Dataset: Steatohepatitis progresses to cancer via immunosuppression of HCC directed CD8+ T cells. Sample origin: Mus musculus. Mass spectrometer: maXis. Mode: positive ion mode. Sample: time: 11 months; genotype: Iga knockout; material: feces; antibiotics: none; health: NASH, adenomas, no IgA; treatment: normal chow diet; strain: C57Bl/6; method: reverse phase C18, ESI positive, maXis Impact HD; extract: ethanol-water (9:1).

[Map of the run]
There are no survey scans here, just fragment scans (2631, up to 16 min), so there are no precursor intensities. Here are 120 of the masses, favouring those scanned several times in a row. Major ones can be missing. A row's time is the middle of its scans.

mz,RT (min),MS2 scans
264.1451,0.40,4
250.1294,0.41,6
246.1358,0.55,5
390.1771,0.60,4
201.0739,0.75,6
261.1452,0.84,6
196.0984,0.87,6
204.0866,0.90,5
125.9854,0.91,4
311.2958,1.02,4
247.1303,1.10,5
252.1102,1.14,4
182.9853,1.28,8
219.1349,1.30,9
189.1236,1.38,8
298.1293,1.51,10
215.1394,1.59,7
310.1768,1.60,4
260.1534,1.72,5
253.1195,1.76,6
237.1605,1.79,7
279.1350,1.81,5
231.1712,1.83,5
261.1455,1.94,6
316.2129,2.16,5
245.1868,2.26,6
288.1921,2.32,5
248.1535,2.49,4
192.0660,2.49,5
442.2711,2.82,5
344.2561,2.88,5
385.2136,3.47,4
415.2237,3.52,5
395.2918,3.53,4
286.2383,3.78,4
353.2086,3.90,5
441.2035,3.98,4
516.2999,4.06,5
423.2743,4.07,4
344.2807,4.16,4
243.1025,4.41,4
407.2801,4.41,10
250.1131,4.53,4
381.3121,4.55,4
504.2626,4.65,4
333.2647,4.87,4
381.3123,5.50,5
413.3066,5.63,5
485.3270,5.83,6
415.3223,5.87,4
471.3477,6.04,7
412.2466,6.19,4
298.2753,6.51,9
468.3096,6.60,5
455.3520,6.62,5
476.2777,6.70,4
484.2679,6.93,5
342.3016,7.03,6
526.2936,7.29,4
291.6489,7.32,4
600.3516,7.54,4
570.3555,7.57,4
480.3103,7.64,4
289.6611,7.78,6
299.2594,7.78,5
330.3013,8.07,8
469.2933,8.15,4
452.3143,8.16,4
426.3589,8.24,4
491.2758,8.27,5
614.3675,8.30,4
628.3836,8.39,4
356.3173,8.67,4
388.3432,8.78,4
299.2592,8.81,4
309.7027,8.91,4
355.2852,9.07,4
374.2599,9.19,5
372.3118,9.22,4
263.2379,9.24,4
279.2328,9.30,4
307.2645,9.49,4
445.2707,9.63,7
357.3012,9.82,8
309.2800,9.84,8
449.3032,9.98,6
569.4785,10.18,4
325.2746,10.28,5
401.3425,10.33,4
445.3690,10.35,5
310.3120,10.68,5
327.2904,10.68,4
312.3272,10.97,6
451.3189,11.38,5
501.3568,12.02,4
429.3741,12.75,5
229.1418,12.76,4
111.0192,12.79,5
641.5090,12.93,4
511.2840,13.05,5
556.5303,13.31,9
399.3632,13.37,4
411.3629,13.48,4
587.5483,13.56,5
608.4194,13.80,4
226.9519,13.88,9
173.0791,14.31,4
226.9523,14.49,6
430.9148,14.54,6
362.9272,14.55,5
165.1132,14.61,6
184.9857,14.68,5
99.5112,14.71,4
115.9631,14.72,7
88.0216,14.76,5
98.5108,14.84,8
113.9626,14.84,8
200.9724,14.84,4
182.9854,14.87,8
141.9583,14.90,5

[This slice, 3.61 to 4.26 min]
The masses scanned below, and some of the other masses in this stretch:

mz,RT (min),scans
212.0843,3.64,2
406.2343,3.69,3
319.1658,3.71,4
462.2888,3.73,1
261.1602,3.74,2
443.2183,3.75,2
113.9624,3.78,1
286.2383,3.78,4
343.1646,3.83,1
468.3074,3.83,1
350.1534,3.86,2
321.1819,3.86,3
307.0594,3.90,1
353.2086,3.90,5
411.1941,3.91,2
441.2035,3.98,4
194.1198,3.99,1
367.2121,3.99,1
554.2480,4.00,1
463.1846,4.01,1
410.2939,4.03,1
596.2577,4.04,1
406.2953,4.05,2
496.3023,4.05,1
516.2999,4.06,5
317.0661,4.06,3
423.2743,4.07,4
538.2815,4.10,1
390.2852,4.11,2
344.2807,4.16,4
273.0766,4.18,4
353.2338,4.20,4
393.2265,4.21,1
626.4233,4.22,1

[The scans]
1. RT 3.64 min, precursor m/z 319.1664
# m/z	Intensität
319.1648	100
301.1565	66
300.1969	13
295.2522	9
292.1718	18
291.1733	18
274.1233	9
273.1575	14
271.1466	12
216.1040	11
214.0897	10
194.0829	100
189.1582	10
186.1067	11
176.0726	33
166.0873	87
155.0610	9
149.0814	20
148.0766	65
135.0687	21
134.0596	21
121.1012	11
Ion formula C17H23N2O4+; adduct and structure open. This scan alone may not settle the call.

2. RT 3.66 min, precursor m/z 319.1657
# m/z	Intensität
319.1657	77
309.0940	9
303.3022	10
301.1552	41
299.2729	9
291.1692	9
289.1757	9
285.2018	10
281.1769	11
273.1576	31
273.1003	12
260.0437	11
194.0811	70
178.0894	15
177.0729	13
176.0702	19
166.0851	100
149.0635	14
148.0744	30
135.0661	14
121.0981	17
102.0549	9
C17H23N2O4+; most likely C17H22N2O4 as [M+H]+. No structure assigned.
Candidates for C17H22N2O4 [M+H]+, with the chance of each:
  CCc1c(Cc2[nH]c(C(=O)O)c(C)c2CC)[nH]c(C(=O)O)c1C 0.14
  not listed 0.86
Assigned peaks:
  102.0549 C4H8NO2+
  148.0744 C9H10NO+ (loss of C8H13NO3)
  166.0851 C9H12NO2+ (loss of C8H11NO2)
  176.0702 C10H10NO2+ (loss of C7H13NO2)
  194.0811 C10H12NO3+ (loss of C7H11NO)
  273.1003 C15H15NO4+•
  273.1576 C16H21N2O2+ (loss of CH2O2)
  291.1692 C16H23N2O3+ (loss of CO)
  301.1552 C17H21N2O3+ (loss of H2O)
  319.1657 C17H23N2O4+ (precursor)

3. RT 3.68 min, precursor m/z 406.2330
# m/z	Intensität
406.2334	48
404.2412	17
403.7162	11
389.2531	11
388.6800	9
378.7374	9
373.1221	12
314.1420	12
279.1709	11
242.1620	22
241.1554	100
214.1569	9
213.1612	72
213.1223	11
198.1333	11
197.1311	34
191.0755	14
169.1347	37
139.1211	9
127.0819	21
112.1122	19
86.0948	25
Best ion formula, uncertain: C21H32N3O5+. This scan alone may not settle the call.

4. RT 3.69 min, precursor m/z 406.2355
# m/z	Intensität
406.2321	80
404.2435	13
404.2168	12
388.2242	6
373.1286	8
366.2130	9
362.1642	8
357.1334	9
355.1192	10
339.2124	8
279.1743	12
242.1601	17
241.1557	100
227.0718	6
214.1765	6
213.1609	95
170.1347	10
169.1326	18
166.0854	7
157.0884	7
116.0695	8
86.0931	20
Best ion formula, uncertain: C21H32N3O5+. This scan alone may not settle the call.

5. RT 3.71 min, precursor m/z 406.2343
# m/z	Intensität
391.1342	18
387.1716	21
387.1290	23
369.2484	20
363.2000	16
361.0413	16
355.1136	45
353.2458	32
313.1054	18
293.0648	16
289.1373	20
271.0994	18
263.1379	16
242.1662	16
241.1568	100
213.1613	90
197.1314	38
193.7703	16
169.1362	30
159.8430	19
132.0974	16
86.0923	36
Best ion formula, uncertain: C21H32N3O5+.

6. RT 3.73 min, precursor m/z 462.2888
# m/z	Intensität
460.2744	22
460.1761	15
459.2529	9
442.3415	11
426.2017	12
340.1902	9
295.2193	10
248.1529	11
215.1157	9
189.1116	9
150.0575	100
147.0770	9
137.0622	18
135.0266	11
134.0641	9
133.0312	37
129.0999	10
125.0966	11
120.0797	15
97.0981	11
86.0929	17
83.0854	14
Low-mass fragments fit 125.0966 C8H13O+, 120.0797 C8H10N+, 83.0854 C6H11+.

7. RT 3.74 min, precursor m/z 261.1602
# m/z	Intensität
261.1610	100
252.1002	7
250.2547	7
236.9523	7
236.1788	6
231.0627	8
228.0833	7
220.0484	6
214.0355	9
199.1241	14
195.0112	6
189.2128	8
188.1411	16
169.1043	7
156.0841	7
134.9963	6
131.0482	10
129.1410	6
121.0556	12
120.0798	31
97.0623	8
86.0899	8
Low-mass fragments fit 120.0798 C8H10N+. Commonly read as 120.0798 (phenylalanine immonium), though other structures fit.

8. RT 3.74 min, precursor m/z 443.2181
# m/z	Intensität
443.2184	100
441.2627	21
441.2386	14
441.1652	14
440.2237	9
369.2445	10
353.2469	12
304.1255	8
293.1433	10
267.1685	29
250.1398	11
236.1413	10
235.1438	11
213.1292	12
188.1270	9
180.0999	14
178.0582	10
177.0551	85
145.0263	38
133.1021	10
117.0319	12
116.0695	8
Best ion formula, uncertain: C24H31N2O6+.

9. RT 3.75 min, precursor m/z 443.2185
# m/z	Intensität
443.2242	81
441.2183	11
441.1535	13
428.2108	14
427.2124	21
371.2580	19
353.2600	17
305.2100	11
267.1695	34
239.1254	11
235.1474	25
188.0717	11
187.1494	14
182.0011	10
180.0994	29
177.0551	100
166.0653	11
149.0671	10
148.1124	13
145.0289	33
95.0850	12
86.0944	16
Low-mass fragments fit 148.1124 C10H14N+, 95.0850 C7H11+.

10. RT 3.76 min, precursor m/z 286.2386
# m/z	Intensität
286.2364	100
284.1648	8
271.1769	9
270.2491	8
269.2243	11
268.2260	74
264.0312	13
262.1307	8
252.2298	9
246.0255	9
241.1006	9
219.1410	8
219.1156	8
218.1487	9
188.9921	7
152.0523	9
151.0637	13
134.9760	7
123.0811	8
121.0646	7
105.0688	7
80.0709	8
Ion formula C16H32NO3+; adduct and structure open.

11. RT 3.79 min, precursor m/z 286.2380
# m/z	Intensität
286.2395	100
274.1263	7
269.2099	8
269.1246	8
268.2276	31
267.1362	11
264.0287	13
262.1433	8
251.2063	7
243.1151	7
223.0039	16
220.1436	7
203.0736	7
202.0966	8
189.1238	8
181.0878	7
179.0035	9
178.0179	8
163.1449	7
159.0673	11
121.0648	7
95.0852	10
Neutral losses: NH3 to 269.2099. Low-mass fragments fit 95.0852 C7H11+.

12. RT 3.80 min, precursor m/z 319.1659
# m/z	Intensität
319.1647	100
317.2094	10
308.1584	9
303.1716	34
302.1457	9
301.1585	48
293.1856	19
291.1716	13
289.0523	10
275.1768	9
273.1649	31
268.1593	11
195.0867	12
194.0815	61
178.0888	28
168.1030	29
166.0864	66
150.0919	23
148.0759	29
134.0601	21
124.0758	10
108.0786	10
C17H23N2O4+; most likely C17H22N2O4 as [M+H]+. No structure assigned.

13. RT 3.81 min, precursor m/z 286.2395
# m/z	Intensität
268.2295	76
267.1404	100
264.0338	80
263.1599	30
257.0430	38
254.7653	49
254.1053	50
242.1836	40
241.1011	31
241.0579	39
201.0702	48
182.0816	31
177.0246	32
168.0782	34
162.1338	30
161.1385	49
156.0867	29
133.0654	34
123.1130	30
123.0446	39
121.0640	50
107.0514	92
No confident match or formula.

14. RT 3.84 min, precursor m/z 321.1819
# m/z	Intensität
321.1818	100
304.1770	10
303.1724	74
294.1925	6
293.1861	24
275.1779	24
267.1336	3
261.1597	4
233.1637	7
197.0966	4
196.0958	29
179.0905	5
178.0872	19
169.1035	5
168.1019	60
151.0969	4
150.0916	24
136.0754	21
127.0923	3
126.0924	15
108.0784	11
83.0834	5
C17H25N2O4+; most likely C17H24N2O4 as [M+H]+. No structure assigned.
Assigned peaks:
  136.0754 C8H10NO+ (loss of C9H15NO3)
  150.0916 C9H12NO+ (loss of C8H13NO3)
  168.1019 C9H14NO2+ (loss of C8H11NO2)
  196.0958 C10H14NO3+ (loss of C7H11NO)
  233.1637 C14H21N2O+ (loss of C3H4O3)
  261.1597 C15H21N2O2+ (loss of C2H4O2)
  293.1861 C16H25N2O3+ (loss of CO)
  321.1818 C17H25N2O4+ (precursor)

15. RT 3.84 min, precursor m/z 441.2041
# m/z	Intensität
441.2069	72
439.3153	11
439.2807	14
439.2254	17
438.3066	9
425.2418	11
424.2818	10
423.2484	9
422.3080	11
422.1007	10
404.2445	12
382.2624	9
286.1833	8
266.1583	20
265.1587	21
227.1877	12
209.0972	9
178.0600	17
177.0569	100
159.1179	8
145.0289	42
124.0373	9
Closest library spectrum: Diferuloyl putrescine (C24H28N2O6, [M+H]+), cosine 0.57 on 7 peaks; too weak to name it.

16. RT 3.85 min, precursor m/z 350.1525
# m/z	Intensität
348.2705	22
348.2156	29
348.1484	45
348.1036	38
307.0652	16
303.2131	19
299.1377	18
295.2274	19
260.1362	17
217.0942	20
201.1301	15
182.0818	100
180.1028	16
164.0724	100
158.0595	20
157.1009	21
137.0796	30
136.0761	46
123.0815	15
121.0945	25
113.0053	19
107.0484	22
Low-mass fragments fit 157.1009 C12H13+, 136.0761 C8H10NO+. Commonly read as 136.0761 (tyrosine immonium), though other structures fit.

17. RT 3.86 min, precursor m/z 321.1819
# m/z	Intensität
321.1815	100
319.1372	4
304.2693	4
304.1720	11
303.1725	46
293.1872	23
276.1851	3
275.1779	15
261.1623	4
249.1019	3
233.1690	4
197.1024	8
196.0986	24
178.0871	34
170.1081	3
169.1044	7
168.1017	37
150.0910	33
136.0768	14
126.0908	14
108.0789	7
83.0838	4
Ion formula C17H25N2O4+; adduct and structure open. This scan alone may not settle the call.

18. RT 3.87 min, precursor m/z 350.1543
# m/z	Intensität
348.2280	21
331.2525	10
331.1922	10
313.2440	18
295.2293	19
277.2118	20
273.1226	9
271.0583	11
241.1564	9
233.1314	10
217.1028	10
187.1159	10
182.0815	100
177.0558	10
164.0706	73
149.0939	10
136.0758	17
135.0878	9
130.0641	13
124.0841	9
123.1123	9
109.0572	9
Low-mass fragments fit 136.0758 C8H10NO+, 130.0641 C9H8N+. Commonly read as 136.0758 (tyrosine immonium), though other structures fit. Candidate ion formulas, none certain: C17H24N3O3S+, score 0.26.

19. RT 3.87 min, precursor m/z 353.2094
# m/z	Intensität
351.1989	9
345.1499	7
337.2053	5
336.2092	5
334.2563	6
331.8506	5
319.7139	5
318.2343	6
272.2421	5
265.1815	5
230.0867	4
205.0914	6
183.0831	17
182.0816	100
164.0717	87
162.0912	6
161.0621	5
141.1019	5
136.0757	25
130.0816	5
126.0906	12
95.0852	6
Best ion formula, uncertain: C18H29N2O5+. This scan alone may not settle the call.
Assigned peaks:
  95.0852 C7H11+
  126.0906 C7H12NO+
  136.0757 C8H10NO+
  141.1019 C7H13N2O+
  162.0912 C10H12NO+ (loss of C8H17NO4)
  182.0816 C9H12NO3+ (loss of C9H17NO2)

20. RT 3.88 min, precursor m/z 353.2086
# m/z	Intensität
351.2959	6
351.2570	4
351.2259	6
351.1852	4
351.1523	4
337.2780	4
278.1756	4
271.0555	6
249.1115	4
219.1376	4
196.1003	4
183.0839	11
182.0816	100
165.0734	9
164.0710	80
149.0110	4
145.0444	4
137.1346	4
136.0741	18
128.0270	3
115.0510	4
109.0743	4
Best ion formula, uncertain: C18H29N2O5+. This scan alone may not settle the call.
Assigned peaks:
  164.0710 C9H10NO2+ (loss of C9H19NO3)
  182.0816 C9H12NO3+ (loss of C9H17NO2)

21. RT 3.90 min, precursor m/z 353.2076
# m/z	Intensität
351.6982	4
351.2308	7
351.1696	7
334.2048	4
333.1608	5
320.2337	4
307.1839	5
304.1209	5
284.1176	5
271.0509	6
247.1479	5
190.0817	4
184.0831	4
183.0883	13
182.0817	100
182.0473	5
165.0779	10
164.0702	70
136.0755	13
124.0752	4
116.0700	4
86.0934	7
Best ion formula, uncertain: C18H29N2O5+.
Assigned peaks:
  116.0700 C5H10NO2+
  124.0752 C7H10NO+
  136.0755 C8H10NO+
  164.0702 C9H10NO2+ (loss of C9H19NO3)
  182.0817 C9H12NO3+ (loss of C9H17NO2)
  183.0883 C9H13NO3+•

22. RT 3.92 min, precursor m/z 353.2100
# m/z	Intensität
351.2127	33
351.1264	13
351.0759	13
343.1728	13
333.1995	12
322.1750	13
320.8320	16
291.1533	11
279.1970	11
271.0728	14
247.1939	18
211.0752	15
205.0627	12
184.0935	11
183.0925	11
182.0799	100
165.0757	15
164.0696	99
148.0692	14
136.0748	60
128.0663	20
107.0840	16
Best ion formula, uncertain: C18H29N2O5+. This scan alone may not settle the call.

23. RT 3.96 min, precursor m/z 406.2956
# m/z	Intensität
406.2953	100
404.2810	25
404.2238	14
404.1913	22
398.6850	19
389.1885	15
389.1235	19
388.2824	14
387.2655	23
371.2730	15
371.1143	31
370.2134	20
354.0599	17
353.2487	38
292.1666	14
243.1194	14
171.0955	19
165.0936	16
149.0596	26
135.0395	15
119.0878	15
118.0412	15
Best ion formula, uncertain: C24H40NO4+. Much of the strong signal is not assigned to this ion.

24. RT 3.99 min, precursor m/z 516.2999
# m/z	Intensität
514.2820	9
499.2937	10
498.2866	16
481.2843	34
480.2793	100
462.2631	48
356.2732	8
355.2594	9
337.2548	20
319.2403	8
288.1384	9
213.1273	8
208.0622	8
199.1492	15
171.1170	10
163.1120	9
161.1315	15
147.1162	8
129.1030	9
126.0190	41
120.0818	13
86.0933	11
[M+H]+ of C26H45NO7S; best candidate, uncertain: taurohyocholic acid, CC(CCC(=O)NCCS(=O)(=O)O)C1CCC2C3C(O)C(O)C4CC(O)CCC4(C)C3CCC12C.
Candidates for C26H45NO7S [M+H]+, with the chance of each:
  taurohyocholic acid, CC(CCC(=O)NCCS(=O)(=O)O)C1CCC2C3C(O)C(O)C4CC(O)CCC4(C)C3CCC12C 0.53
  CC(CCC(=O)NCCS(=O)(=O)O)C1CCC2C3CC(O)C4CC(O)CCC4(C)C3CC(O)C12C 0.07
  CC(CCC(=O)NCCS(=O)(=O)O)C1CCC2C3(O)CCC4CC(O)CCC4(C)C3CC(O)C12C 0.05
  not listed 0.35
Assigned peaks:
  126.0190 C5H4NO3+
  147.1162 C11H15+
  161.1315 C12H17+
  163.1120 C11H15O+
  171.1170 C13H15+
  208.0622 C7H14NO4S+
  213.1273 C15H17O+
  319.2403 C24H31+
  337.2548 C21H37OS+ (loss of C5H9NO6)
  480.2793 C26H42NO5S+ (loss of 2 H2O)
  498.2866 C26H44NO6S+ (loss of H2O)

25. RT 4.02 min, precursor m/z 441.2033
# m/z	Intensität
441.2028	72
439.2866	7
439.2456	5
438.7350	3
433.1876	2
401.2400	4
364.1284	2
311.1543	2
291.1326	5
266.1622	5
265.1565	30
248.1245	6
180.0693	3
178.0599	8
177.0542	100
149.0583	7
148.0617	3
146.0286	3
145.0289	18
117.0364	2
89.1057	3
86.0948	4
[M+H]+ of C24H28N2O6; probably Diferuloyl putrescine, COc1cc(C=CC(=O)NCCCCNC(=O)C=Cc2ccc(O)c(OC)c2)ccc1O or a near isomer. This scan alone may not settle the call.
Candidates for C24H28N2O6 [M+H]+, with the chance of each:
  Diferuloyl putrescine, COc1cc(C=CC(=O)NCCCCNC(=O)C=Cc2ccc(O)c(OC)c2)ccc1O 0.35
  COc1ccc(C=CC(=O)NCCCCNC(=O)C=Cc2ccc(OC)c(O)c2)cc1O 0.04
  COc1cc(C=CC(=O)N(CCCCN)C(=O)C=Cc2ccc(O)c(OC)c2)ccc1O 0.03
  not listed 0.58
Assigned peaks:
  145.0289 C9H5O2+
  177.0542 C10H9O3+
  291.1326 C15H19N2O4+ (loss of C9H10O2)
  441.2028 C24H29N2O6+ (precursor)

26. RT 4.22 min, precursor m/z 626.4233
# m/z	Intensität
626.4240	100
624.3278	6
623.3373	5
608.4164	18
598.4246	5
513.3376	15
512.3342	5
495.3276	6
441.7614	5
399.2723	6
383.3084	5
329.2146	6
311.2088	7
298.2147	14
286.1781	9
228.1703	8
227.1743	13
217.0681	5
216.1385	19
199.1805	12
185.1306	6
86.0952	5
Neutral losses: CO to 598.4246.

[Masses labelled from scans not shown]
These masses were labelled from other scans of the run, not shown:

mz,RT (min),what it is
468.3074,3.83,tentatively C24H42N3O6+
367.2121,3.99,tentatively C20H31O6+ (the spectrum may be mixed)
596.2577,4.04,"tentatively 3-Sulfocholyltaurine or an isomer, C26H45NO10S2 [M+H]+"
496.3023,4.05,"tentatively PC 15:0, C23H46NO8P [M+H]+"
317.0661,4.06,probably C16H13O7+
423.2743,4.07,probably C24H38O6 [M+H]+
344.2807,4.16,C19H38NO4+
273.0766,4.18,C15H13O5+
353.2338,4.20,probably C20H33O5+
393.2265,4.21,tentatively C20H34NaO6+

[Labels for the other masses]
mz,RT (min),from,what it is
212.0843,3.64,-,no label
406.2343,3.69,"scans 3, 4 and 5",tentatively C21H32N3O5+
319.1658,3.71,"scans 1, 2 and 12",probably C17H22N2O4 [M+H]+
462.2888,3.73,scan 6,no label
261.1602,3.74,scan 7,no label
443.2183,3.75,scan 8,tentatively C24H31N2O6+
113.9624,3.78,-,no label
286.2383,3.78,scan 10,probably C16H32NO3+
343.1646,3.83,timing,probably [M+Na]+ of the molecule that gives 321.1819 (C17H24N2O4)
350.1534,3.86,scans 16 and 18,no label
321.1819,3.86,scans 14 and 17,probably C17H24N2O4 [M+H]+
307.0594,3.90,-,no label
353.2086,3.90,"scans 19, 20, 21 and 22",tentatively C18H29N2O5+
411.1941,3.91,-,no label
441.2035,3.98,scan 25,"likely Diferuloyl putrescine or an isomer, C24H28N2O6 [M+H]+"
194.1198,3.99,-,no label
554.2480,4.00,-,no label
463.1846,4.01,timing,probably [M+Na]+ of the molecule that gives 441.2035 (likely Diferuloyl putrescine or an isomer)
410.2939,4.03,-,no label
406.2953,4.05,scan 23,tentatively C24H40NO4+ (the spectrum may be mixed)
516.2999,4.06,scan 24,"tentatively taurohyocholic acid, C26H45NO7S [M+H]+"
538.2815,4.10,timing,probably [M+Na]+ of the molecule that gives 516.2999 (tentatively taurohyocholic acid)
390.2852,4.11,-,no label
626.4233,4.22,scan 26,no label

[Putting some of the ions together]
- At 3.86 min, 2 masses probably come from one molecule, C17H24N2O4: 321.1819 [M+H]+ and 343.1646 [M+Na]+.
- At 3.98 min, 2 masses probably come from one molecule, likely Diferuloyl putrescine or an isomer (C24H28N2O6): 441.2035 [M+H]+ and 463.1846 [M+Na]+.
- At 4.06 min, 2 masses probably come from one molecule, tentatively taurohyocholic acid (C26H45NO7S): 516.2999 [M+H]+ and 538.2815 [M+Na]+.